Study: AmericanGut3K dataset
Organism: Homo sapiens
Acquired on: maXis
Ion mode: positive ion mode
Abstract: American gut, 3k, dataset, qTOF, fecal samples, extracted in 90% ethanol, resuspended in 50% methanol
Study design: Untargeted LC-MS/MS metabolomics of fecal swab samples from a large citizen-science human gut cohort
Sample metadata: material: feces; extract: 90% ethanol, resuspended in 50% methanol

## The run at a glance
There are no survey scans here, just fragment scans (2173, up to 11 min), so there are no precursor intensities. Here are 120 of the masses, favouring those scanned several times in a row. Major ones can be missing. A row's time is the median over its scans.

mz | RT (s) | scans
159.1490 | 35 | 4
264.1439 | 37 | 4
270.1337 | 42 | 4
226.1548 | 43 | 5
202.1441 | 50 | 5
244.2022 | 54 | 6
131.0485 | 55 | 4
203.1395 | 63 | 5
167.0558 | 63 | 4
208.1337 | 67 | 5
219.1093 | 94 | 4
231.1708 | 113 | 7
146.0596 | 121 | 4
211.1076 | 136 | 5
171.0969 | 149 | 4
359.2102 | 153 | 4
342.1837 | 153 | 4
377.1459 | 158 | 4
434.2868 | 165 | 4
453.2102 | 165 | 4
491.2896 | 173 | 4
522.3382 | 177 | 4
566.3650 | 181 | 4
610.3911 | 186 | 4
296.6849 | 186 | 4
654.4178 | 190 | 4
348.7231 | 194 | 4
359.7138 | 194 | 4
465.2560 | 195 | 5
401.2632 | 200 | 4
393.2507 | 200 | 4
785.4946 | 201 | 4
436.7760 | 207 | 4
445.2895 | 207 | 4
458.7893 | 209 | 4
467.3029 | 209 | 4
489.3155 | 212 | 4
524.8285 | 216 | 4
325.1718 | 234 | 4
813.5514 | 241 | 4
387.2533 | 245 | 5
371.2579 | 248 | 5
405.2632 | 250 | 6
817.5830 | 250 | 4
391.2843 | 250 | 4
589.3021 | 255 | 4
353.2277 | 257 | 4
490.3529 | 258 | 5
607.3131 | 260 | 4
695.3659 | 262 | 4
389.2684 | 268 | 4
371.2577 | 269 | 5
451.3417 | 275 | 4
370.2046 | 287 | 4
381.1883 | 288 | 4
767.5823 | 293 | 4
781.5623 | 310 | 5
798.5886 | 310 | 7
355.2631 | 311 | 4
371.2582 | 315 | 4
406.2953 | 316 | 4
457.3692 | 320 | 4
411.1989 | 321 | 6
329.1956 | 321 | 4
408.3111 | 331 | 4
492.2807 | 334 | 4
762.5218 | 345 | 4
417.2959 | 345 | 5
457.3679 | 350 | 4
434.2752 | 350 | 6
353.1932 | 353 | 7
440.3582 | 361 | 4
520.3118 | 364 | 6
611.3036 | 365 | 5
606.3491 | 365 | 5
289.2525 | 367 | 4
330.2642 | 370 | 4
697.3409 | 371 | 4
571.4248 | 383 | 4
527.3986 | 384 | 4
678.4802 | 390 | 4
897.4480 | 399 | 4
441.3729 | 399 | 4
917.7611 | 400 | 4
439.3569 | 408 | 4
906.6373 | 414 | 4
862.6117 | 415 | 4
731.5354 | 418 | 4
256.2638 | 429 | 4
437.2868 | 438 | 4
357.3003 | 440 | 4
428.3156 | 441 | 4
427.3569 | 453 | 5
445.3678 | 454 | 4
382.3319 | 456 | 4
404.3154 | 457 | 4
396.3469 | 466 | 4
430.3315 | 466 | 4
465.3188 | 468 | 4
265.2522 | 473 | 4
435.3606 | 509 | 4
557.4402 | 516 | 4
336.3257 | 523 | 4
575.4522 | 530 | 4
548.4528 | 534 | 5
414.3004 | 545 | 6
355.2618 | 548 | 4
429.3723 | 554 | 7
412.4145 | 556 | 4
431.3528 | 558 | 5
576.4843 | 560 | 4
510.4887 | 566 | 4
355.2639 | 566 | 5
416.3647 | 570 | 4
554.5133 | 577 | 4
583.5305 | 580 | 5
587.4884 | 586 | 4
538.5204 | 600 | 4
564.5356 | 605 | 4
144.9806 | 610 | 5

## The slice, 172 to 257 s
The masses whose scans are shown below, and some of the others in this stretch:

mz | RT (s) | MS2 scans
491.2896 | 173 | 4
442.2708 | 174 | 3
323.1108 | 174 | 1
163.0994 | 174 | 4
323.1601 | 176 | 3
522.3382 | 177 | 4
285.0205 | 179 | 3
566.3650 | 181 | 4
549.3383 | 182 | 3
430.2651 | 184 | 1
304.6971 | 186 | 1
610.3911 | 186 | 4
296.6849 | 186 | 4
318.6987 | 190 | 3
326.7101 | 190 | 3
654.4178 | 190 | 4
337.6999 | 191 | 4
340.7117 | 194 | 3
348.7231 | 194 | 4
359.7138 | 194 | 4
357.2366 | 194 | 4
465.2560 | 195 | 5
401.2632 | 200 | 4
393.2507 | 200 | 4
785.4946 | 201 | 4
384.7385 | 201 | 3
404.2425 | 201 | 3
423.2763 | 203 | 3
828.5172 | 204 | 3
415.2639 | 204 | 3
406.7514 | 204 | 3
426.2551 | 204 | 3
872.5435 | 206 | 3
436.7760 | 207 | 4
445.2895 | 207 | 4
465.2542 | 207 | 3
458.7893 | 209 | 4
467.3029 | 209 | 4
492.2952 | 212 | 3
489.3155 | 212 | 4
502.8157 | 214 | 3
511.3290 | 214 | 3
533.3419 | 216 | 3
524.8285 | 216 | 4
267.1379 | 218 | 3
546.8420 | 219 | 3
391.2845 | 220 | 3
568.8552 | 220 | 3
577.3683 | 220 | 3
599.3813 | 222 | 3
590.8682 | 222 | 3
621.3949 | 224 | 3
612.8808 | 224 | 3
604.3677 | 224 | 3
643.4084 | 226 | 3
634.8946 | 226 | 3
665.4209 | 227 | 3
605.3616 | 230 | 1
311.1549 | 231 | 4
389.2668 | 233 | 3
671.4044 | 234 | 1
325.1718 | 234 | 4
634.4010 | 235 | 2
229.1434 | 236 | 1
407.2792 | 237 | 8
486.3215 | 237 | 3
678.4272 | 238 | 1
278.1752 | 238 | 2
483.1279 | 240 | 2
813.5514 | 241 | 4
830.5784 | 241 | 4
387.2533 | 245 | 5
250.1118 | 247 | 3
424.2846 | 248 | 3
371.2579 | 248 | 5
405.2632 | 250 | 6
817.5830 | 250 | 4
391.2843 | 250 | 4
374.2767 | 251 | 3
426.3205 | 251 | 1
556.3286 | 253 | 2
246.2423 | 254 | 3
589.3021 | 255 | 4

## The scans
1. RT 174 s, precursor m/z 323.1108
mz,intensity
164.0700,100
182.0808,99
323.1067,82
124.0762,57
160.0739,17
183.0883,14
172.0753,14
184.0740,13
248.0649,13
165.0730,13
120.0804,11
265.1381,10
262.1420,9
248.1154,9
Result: By mass alone: 120.0804 C8H10N+. No confident formula. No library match.

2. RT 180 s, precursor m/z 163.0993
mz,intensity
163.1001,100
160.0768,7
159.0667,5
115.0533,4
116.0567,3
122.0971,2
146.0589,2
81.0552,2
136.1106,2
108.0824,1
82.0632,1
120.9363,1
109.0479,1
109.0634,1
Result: No confident formula. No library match.

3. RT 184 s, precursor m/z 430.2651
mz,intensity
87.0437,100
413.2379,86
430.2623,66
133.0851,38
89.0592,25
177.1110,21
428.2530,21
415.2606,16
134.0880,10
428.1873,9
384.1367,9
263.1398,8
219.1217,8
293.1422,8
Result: C18H40NO10+; most likely C18H36O10 as [M+NH4]+. No structure assigned. Estimated probability 0.93.
Peak assignments:
- 87.0437 = C4H7O2+
- 89.0592 = C4H9O2+
- 133.0851 = C6H13O3+
- 177.1110 = C8H17O4+
- 219.1217 = C10H19O5+
- 413.2379 = C18H37O10+ loss of NH3
- 430.2623 = C18H40NO10+ (precursor)
Ranked candidates for C18H36O10 [M+NH4]+:
- CC(=O)OCCOCCOCCOCCOCCOCCOCCOCCO (in silico), p=0.20
- other, p=0.80

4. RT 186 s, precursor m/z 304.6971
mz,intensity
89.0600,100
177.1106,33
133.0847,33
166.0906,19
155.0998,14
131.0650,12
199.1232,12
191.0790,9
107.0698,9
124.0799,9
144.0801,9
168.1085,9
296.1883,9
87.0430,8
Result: By mass alone: 89.0600 C4H9O2+. Possible markers: 89.0600 (polyethylene glycol unit). No confident formula. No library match.

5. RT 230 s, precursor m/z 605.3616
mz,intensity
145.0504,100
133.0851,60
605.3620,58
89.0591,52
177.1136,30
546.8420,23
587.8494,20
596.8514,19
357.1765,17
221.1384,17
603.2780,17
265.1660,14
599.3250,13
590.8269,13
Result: By mass alone: 145.0504 C7H5N4+, 89.0591 C4H9O2+. Possible markers: 89.0591 (polyethylene glycol unit). No confident formula. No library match.

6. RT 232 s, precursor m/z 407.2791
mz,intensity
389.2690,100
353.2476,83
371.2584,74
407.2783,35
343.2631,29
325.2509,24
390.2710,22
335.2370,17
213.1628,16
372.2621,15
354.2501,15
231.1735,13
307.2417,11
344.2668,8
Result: Level 3: C24H38O5 | [M+H]+ | 3-alpha-7-beta-12-keto or isomer | O=C1CC2C(C(O)CC3CC(O)CCC32C)C2CCC(C(C)CCC(=O)O)C12C. (Lipids and lipid-like molecules > Steroids and steroid derivatives).
Peak assignments:
- 213.1628 = C16H21+
- 231.1735 = C16H23O+
- 307.2417 = C23H31+
- 325.2509 = C23H33O+
- 335.2370 = C24H31O+
- 343.2631 = C23H35O2+ loss of CH2O2 + H2O
- 353.2476 = C24H33O2+ loss of 3 H2O
- 371.2584 = C24H35O3+ loss of 2 H2O
- 389.2690 = C24H37O4+ loss of H2O
- 407.2783 = C24H39O5+ (precursor)

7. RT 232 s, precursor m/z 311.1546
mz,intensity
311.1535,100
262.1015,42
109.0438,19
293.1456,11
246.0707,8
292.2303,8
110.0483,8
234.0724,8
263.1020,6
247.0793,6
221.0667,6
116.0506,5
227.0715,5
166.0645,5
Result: Tentatively N-desmethyl-citalopram, CNCCCC1(c2ccc(F)cc2)OCc2cc(C#N)ccc21 (C19H19FN2O, [M+H]+). A better scan would help confirm this. Estimated probability 0.53.
Peak assignments:
- 109.0438 = C7H6F+
- 116.0506 = C5H7FNO+
- 166.0645 = C12H8N+
- 247.0793 = C17H10FN+•
- 262.1015 = C18H13FN+
- 311.1535 = C19H20FN2O+ (precursor)
Ranked candidates for C19H19FN2O [M+H]+:
- N-desmethyl-citalopram, CNCCCC1(c2ccc(F)cc2)OCc2cc(C#N)ccc21, p=0.53
- [C-]#[N+]c1ccc2c(c1)COC2(CCCNC)c1ccc(F)cc1, p=0.22
- other, p=0.25

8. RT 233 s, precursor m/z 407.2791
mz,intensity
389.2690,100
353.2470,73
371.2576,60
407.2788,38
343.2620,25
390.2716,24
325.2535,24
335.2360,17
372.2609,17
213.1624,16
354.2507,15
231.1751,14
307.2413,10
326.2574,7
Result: Tentative: 3-alpha-7-beta-12-keto (C24H38O5, [M+H]+), C1CC(C(C)CCC(=O)O)C2(C)C(=O)CC3C(C(O)CC4CC(O)CCC43C)C12, or a close isomer.
Peak assignments:
- 213.1624 = C16H21+
- 307.2413 = C23H31+
- 335.2360 = C24H31O+
- 343.2620 = C23H35O2+ loss of CH2O2 + H2O
- 353.2470 = C24H33O2+ loss of 3 H2O
- 371.2576 = C24H35O3+ loss of 2 H2O
- 389.2690 = C24H37O4+ loss of H2O
- 407.2788 = C24H39O5+ (precursor)

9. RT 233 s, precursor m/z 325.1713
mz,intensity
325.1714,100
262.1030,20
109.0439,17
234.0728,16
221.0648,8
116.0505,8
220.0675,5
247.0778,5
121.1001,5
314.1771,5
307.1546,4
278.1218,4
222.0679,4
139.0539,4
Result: Tentatively Citalopram, CN(C)CCCC1(c2ccc(F)cc2)OCc2cc(C#N)ccc21 (C20H21FN2O, [M+H]+).

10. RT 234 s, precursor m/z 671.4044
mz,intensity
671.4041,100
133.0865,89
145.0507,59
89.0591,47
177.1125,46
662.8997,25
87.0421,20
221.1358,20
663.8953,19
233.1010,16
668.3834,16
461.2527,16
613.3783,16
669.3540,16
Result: By mass alone: 145.0507 C7H5N4+, 89.0591 C4H9O2+. Possible markers: 89.0591 (polyethylene glycol unit). No confident formula. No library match.

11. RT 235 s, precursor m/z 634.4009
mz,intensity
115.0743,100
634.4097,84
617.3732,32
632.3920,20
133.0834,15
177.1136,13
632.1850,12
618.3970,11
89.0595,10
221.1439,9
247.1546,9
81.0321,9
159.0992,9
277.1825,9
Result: Losses from the precursor: NH3 to 617.3732. By mass alone: 89.0595 C4H9O2+. No confident formula. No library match.

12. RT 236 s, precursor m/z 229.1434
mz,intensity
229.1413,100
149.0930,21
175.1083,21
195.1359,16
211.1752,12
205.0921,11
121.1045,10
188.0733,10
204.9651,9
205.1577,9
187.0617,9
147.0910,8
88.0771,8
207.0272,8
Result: By mass alone: 147.0910 C9H11N2+. No confident formula. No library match.

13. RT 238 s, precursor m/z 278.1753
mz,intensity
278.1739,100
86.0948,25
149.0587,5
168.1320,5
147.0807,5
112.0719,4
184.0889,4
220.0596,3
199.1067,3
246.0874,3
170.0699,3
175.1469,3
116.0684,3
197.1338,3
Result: Composition C16H24NO3+; not identified further. A better scan would help confirm this.

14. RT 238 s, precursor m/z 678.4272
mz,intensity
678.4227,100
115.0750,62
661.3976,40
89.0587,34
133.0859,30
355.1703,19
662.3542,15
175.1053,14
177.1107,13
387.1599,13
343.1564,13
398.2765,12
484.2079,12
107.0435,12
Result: Losses from the precursor: NH3 to 661.3976. By mass alone: 133.0859 C6H13O3+, 115.0750 C6H11O2+. Possible markers: 133.0859 (polyethylene glycol unit). No confident formula. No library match.

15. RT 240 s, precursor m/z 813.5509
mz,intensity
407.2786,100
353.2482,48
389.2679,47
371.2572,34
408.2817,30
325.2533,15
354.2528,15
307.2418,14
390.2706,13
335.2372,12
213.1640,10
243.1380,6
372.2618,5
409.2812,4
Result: Comes out with scan 6, and the two masses fit one molecule, C24H38O5, as [M+H]+ there and [2M+H]+ here. The ion is then C48H77O10+.
Peak assignments:
- 213.1640 = C16H21+
- 243.1380 = C16H19O2+
- 307.2418 = C23H31+
- 335.2372 = C24H31O+
- 371.2572 = C24H35O3+
- 389.2679 = C24H37O4+
- 407.2786 = C24H39O5+

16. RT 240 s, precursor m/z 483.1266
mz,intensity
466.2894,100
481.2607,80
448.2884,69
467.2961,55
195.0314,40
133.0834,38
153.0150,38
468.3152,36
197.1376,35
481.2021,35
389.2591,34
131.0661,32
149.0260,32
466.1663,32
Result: No confident formula. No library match.

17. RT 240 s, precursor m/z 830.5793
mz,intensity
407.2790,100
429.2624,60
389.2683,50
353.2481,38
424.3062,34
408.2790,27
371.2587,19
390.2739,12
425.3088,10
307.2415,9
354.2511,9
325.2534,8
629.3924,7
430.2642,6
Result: Comes out with scan 6, and together they fit one molecule, C24H38O5, as [M+H]+ there and [2M+NH4]+ here. Likely 3-alpha-7-beta-12-keto, CC(CCC(=O)O)C1CCC2C3C(O)CC4CC(O)CCC4(C)C3CC(=O)C12C or a close isomer (C24H38O5, [2M+NH4]+). Estimated probability 0.73. Class: Steroids and steroid derivatives. Another ion of the same compound would help confirm this.
Peak assignments:
- 307.2415 = C23H31+
- 353.2481 = C24H33O2+
- 371.2587 = C24H35O3+
- 389.2683 = C24H37O4+
- 407.2790 = C24H39O5+
- 408.2790 = C31H36+•
- 424.3062 = C24H42NO5+
- 429.2624 = C26H37O5+

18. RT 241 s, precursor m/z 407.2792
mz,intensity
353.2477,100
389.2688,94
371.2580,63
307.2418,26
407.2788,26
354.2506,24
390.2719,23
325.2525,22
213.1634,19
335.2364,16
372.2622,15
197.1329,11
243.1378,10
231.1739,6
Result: Comes out with scan 17, and the two masses fit one molecule, C24H38O5, as [2M+NH4]+ there and [M+H]+ here. C24H38O5, [M+H]+: 3-alpha-7-beta-12-keto or an isomer (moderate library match). CC(CCC(=O)O)C1CCC2C3C(O)CC4CC(O)CCC4(C)C3CC(=O)C12C.
Peak assignments:
- 197.1329 = C15H17+
- 213.1634 = C16H21+
- 231.1739 = C16H23O+
- 307.2418 = C23H31+
- 325.2525 = C23H33O+
- 335.2364 = C24H31O+
- 353.2477 = C24H33O2+ loss of 3 H2O
- 371.2580 = C24H35O3+ loss of 2 H2O
- 389.2688 = C24H37O4+ loss of H2O
- 407.2788 = C24H39O5+ (precursor)

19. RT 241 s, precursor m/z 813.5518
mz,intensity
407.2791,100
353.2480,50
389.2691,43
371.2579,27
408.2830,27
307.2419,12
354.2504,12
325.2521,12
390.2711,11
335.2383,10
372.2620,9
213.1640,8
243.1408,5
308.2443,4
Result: Appears at about the same time as scan 17, and the two masses fit one molecule, C24H38O5, as [2M+NH4]+ there and [2M+H]+ here. So this ion is probably C48H77O10+.
Peak assignments:
- 213.1640 = C16H21+
- 307.2419 = C23H31+
- 325.2521 = C23H33O+
- 353.2480 = C24H33O2+
- 371.2579 = C24H35O3+
- 389.2691 = C24H37O4+
- 407.2791 = C24H39O5+

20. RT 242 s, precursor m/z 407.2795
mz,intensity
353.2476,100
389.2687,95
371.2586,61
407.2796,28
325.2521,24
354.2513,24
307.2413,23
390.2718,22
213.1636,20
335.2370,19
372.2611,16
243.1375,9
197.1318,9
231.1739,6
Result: Elutes with scan 17, and the two masses fit one molecule, C24H38O5, as [2M+NH4]+ there and [M+H]+ here. [M+H]+ of C24H38O5. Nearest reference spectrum 3-alpha-7-beta-12-keto, CC(CCC(=O)O)C1CCC2C3C(O)CC4CC(O)CCC4(C)C3CC(=O)C12C; the fit is partial, so an isomer is as likely. Belongs to Lipids and lipid-like molecules > Steroids and steroid derivatives.
Peak assignments:
- 197.1318 = C15H17+
- 213.1636 = C16H21+
- 231.1739 = C16H23O+
- 307.2413 = C23H31+
- 325.2521 = C23H33O+
- 335.2370 = C24H31O+
- 353.2476 = C24H33O2+ loss of 3 H2O
- 371.2586 = C24H35O3+ loss of 2 H2O
- 389.2687 = C24H37O4+ loss of H2O
- 407.2796 = C24H39O5+ (precursor)

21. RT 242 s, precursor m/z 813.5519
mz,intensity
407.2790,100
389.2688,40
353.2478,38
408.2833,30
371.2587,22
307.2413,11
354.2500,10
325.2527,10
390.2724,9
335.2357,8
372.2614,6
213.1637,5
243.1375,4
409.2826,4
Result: Appears at about the same time as scan 17, and the two masses fit one molecule, C24H38O5, as [2M+NH4]+ there and [2M+H]+ here. So this ion is probably C48H77O10+.
Peak assignments:
- 213.1637 = C16H21+
- 243.1375 = C16H19O2+
- 307.2413 = C23H31+
- 325.2527 = C23H33O+
- 335.2357 = C24H31O+
- 353.2478 = C24H33O2+
- 371.2587 = C24H35O3+
- 389.2688 = C24H37O4+
- 407.2790 = C24H39O5+

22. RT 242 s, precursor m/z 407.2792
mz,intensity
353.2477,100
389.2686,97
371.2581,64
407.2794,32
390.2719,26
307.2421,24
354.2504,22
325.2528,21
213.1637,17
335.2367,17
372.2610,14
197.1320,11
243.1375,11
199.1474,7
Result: Elutes with scan 17, and the two masses fit one molecule, C24H38O5, as [2M+NH4]+ there and [M+H]+ here. C24H38O5, [M+H]+: 3-alpha-7-beta-12-keto or an isomer (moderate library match). CC(CCC(=O)O)C1CCC2C3C(O)CC4CC(O)CCC4(C)C3CC(=O)C12C. Belongs to Lipids and lipid-like molecules > Steroids and steroid derivatives.
Peak assignments:
- 197.1320 = C15H17+
- 199.1474 = C15H19+
- 213.1637 = C16H21+
- 307.2421 = C23H31+
- 325.2528 = C23H33O+
- 335.2367 = C24H31O+
- 353.2477 = C24H33O2+ loss of 3 H2O
- 371.2581 = C24H35O3+ loss of 2 H2O
- 389.2686 = C24H37O4+ loss of H2O
- 407.2794 = C24H39O5+ (precursor)

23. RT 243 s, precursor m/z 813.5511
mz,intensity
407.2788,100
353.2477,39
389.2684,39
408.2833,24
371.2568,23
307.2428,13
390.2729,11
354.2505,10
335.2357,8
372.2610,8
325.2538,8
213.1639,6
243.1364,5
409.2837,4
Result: Comes out with scan 17, and together they fit one molecule, C24H38O5, as [2M+NH4]+ there and [2M+H]+ here. The ion is then C48H77O10+.
Peak assignments:
- 213.1639 = C16H21+
- 243.1364 = C16H19O2+
- 335.2357 = C24H31O+
- 353.2477 = C24H33O2+
- 371.2568 = C24H35O3+
- 389.2684 = C24H37O4+
- 407.2788 = C24H39O5+

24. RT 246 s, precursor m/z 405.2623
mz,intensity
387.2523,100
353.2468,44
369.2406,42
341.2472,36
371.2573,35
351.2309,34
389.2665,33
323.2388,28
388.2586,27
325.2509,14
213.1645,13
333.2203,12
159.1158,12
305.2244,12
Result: Composition C24H37O5+; not identified further. Estimated probability 1.00. Class: Steroids and steroid derivatives.
Peak assignments:
- 159.1158 = C12H15+
- 305.2244 = C23H29+
- 325.2509 = C23H33O+ loss of CH4O4
- 333.2203 = C24H29O+
- 341.2472 = C23H33O2+ loss of CH2O2 + H2O
- 351.2309 = C24H31O2+ loss of 3 H2O
- 369.2406 = C24H33O3+ loss of 2 H2O
- 387.2523 = C24H35O4+ loss of H2O

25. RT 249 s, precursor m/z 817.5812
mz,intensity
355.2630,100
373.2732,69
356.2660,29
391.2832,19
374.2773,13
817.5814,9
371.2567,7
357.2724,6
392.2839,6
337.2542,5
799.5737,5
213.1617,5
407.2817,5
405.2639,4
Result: Composition C48H81O10+; not identified further. Estimated probability 1.00. Class: Steroids and steroid derivatives.
Peak assignments:
- 355.2630 = C24H35O2+
- 371.2567 = C24H35O3+
- 373.2732 = C24H37O3+
- 391.2832 = C24H39O4+
- 405.2639 = C24H37O5+
- 817.5814 = C48H81O10+ (precursor)

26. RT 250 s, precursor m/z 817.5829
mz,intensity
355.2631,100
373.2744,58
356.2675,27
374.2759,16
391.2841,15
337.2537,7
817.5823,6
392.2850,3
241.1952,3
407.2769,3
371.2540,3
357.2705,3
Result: Composition C48H81O10+; not identified further. Estimated probability 1.00.
Peak assignments:
- 355.2631 = C24H35O2+
- 373.2744 = C24H37O3+
- 391.2841 = C24H39O4+
- 817.5823 = C48H81O10+ (precursor)

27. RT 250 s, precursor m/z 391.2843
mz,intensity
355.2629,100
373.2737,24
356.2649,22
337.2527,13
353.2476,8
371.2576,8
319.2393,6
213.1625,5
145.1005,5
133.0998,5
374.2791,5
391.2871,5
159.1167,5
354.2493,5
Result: Composition C24H39O4+; not identified further. Estimated probability 1.00. Class: Steroids and steroid derivatives. May be an in-source fragment.
Peak assignments:
- 145.1005 = C11H13+
- 159.1167 = C12H15+
- 213.1625 = C16H21+
- 337.2527 = C24H33O+ loss of 3 H2O
- 355.2629 = C24H35O2+ loss of 2 H2O
- 373.2737 = C24H37O3+ loss of H2O
- 391.2871 = C24H39O4+ (precursor)

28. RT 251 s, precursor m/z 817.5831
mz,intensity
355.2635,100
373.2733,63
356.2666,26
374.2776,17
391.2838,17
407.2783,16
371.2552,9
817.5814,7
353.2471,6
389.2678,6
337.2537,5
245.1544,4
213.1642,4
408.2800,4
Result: Composition C48H81O10+; not identified further. Estimated probability 1.00. Class: Steroids and steroid derivatives.
Peak assignments:
- 213.1642 = C16H21+
- 353.2471 = C24H33O2+
- 355.2635 = C24H35O2+
- 373.2733 = C24H37O3+
- 389.2678 = C24H37O4+
- 391.2838 = C24H39O4+
- 407.2783 = C24H39O5+
- 817.5814 = C48H81O10+ (precursor)

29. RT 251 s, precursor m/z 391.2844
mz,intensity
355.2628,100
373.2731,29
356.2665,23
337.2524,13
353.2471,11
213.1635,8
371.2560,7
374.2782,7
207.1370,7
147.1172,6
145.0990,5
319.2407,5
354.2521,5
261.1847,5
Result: Composition C24H39O4+; not identified further. Estimated probability 1.00. Class: Steroids and steroid derivatives. May be an in-source fragment.
Peak assignments:
- 147.1172 = C11H15+
- 207.1370 = C13H19O2+
- 213.1635 = C16H21+
- 261.1847 = C17H25O2+
- 319.2407 = C24H31+
- 337.2524 = C24H33O+ loss of 3 H2O
- 355.2628 = C24H35O2+ loss of 2 H2O
- 373.2731 = C24H37O3+ loss of H2O

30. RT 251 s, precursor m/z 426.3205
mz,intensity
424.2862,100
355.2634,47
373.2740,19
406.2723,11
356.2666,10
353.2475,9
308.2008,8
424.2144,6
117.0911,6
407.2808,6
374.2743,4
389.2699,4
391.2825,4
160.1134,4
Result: Best ion formula, uncertain: C24H44NO5+.

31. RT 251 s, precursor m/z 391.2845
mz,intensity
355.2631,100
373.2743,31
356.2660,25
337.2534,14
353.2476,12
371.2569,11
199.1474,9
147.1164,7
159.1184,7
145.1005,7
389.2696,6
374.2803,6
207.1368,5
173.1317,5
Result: Composition C24H39O4+; not identified further. Estimated probability 1.00. Class: Steroids and steroid derivatives. May be an in-source fragment.
Peak assignments:
- 145.1005 = C11H13+
- 147.1164 = C11H15+
- 173.1317 = C13H17+
- 199.1474 = C15H19+
- 207.1368 = C13H19O2+
- 355.2631 = C24H35O2+ loss of 2 H2O
- 373.2743 = C24H37O3+ loss of H2O

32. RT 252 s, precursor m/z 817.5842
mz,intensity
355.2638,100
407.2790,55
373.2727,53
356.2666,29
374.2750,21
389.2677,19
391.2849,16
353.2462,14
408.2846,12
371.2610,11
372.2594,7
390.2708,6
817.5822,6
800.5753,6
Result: Composition C48H81O10+; not identified further. Estimated probability 1.00. Class: Steroids and steroid derivatives.
Peak assignments:
- 353.2462 = C24H33O2+
- 355.2638 = C24H35O2+
- 373.2727 = C24H37O3+
- 389.2677 = C24H37O4+
- 391.2849 = C24H39O4+
- 407.2790 = C24H39O5+
- 817.5822 = C48H81O10+ (precursor)

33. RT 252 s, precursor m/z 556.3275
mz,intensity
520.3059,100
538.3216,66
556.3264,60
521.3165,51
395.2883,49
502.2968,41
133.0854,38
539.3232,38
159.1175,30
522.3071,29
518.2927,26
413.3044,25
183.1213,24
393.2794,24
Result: Best ion formula, uncertain: C32H46NO7+.

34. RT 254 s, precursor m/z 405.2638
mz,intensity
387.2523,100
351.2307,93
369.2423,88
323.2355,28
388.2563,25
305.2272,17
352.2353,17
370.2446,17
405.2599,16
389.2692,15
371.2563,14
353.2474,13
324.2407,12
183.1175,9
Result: C24H36O5, [M+H]+: 3a-7,12-diketo-cholanic-acid or an isomer (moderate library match). CC(CCC(=O)O)C1CCC2C3C(=O)CC4CC(O)CCC4(C)C3CC(=O)C12C.
Peak assignments:
- 323.2355 = C23H31O+
- 351.2307 = C24H31O2+ loss of 3 H2O
- 369.2423 = C24H33O3+ loss of 2 H2O
- 387.2523 = C24H35O4+ loss of H2O
- 405.2599 = C24H37O5+ (precursor)

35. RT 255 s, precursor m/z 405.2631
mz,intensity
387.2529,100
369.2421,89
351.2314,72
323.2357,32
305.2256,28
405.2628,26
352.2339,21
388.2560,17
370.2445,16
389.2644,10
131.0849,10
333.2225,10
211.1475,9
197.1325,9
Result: C24H36O5, [M+H]+: 3a-7,12-diketo-cholanic-acid or an isomer (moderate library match). C1CC(C(C)CCC(=O)O)C2(C)C(=O)CC3C(C(=O)CC4CC(O)CCC43C)C12.
Peak assignments:
- 197.1325 = C15H17+
- 211.1475 = C16H19+
- 305.2256 = C23H29+
- 323.2357 = C23H31O+
- 351.2314 = C24H31O2+ loss of 3 H2O
- 369.2421 = C24H33O3+ loss of 2 H2O
- 387.2529 = C24H35O4+ loss of H2O
- 405.2628 = C24H37O5+ (precursor)

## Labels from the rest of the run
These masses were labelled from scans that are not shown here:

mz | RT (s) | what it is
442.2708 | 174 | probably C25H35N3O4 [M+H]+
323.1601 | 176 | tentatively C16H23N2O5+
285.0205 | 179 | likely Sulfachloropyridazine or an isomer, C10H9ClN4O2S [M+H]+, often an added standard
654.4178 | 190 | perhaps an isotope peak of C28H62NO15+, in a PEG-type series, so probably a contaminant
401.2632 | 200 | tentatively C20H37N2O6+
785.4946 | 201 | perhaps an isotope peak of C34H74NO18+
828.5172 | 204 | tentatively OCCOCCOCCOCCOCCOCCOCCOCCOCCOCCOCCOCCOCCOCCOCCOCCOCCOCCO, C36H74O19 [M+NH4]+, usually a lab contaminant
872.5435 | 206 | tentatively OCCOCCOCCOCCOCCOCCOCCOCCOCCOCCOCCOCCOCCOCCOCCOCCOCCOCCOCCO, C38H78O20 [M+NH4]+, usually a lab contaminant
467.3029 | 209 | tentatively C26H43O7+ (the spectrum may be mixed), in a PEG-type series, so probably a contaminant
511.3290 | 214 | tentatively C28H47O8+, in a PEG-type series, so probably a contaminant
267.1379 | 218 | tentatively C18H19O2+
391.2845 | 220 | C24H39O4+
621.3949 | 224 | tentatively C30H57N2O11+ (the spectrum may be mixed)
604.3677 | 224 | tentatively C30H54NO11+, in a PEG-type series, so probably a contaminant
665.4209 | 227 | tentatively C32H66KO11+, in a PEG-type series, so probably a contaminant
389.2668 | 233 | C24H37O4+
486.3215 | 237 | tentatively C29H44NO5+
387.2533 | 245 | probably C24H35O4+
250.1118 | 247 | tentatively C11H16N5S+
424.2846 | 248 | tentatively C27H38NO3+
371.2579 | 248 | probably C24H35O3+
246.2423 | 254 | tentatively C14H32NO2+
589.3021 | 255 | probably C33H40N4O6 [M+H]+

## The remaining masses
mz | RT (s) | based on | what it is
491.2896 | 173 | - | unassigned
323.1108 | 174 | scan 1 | unassigned
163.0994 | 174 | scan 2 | unassigned
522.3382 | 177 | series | likely a PEG-type polymer or detergent, one of a series with steps of C2H4O
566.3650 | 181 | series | likely a PEG-type polymer or detergent, one of a series with steps of C2H4O
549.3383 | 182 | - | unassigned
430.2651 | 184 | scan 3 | probably C18H36O10 [M+NH4]+
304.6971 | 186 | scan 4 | unassigned
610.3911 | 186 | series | likely a PEG-type polymer or detergent, one of a series with steps of C2H4O
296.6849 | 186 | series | likely a PEG-type polymer or detergent, one of a series with steps of C2H4O
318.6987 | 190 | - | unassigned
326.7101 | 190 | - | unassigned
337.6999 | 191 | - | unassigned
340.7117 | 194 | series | likely a PEG-type polymer or detergent, one of a series with steps of C2H4O
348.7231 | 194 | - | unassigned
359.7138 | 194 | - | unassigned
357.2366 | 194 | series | likely a PEG-type polymer or detergent, one of a series with steps of C2H4O
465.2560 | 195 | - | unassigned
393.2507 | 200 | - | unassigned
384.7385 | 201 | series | likely a PEG-type polymer or detergent, one of a series with steps of C2H4O
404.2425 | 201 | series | likely a PEG-type polymer or detergent, one of a series with steps of C2H4O
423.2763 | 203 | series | likely a PEG-type polymer or detergent, one of a series with steps of C2H4O
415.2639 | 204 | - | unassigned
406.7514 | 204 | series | likely a PEG-type polymer or detergent, one of a series with steps of C2H4O
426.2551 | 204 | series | likely a PEG-type polymer or detergent, one of a series with steps of C2H4O
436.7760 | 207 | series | likely a PEG-type polymer or detergent, one of a series with steps of C2H4O
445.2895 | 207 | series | likely a PEG-type polymer or detergent, one of a series with steps of C2H4O
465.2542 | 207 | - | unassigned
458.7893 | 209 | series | likely a PEG-type polymer or detergent, one of a series with steps of C2H4O
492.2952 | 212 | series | likely a PEG-type polymer or detergent, one of a series with steps of C2H4O
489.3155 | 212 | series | likely a PEG-type polymer or detergent, one of a series with steps of C2H4O
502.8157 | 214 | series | likely a PEG-type polymer or detergent, one of a series with steps of C2H4O
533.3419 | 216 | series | likely a PEG-type polymer or detergent, one of a series with steps of C2H4O
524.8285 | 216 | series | likely a PEG-type polymer or detergent, one of a series with steps of C2H4O
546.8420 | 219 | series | likely a PEG-type polymer or detergent, one of a series with steps of C2H4O
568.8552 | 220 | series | likely a PEG-type polymer or detergent, one of a series with steps of C2H4O
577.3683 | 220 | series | likely a PEG-type polymer or detergent, one of a series with steps of C2H4O
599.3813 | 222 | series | likely a PEG-type polymer or detergent, one of a series with steps of C2H4O
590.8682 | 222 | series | likely a PEG-type polymer or detergent, one of a series with steps of C2H4O
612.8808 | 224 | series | likely a PEG-type polymer or detergent, one of a series with steps of C2H4O
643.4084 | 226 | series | likely a PEG-type polymer or detergent, one of a series with steps of C2H4O
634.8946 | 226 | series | likely a PEG-type polymer or detergent, one of a series with steps of C2H4O
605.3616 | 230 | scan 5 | unassigned
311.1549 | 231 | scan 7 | tentatively N-desmethyl-citalopram, C19H19FN2O [M+H]+
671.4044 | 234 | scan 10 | unassigned
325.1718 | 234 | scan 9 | tentatively Citalopram, C20H21FN2O [M+H]+
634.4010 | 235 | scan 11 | unassigned
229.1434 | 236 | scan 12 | unassigned
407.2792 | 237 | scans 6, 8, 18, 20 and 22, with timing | probably [M+H]+ of the molecule that gives 830.5784 (likely 3-alpha-7-beta-12-keto or an isomer)
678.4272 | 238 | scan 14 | unassigned
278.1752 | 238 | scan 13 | probably C16H24NO3+
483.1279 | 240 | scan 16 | unassigned
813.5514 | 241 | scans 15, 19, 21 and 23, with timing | probably [2M+H]+ of the molecule that gives 830.5784 (likely 3-alpha-7-beta-12-keto or an isomer)
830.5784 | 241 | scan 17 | likely 3-alpha-7-beta-12-keto or an isomer, C24H38O5 [2M+NH4]+
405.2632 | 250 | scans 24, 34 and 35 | tentatively 3a-7,12-diketo-cholanic-acid or an isomer, C24H36O5 [M+H]+
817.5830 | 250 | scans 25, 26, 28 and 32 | C48H81O10+
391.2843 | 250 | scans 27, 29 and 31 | C24H39O4+
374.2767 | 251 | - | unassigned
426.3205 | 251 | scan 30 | tentatively C24H44NO5+
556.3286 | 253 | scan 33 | tentatively C32H46NO7+

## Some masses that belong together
- At 241 s, 3 masses probably come from one molecule, likely 3-alpha-7-beta-12-keto or an isomer (C24H38O5): 830.5784 [2M+NH4]+, 407.2792 [M+H]+ and 813.5514 [2M+H]+.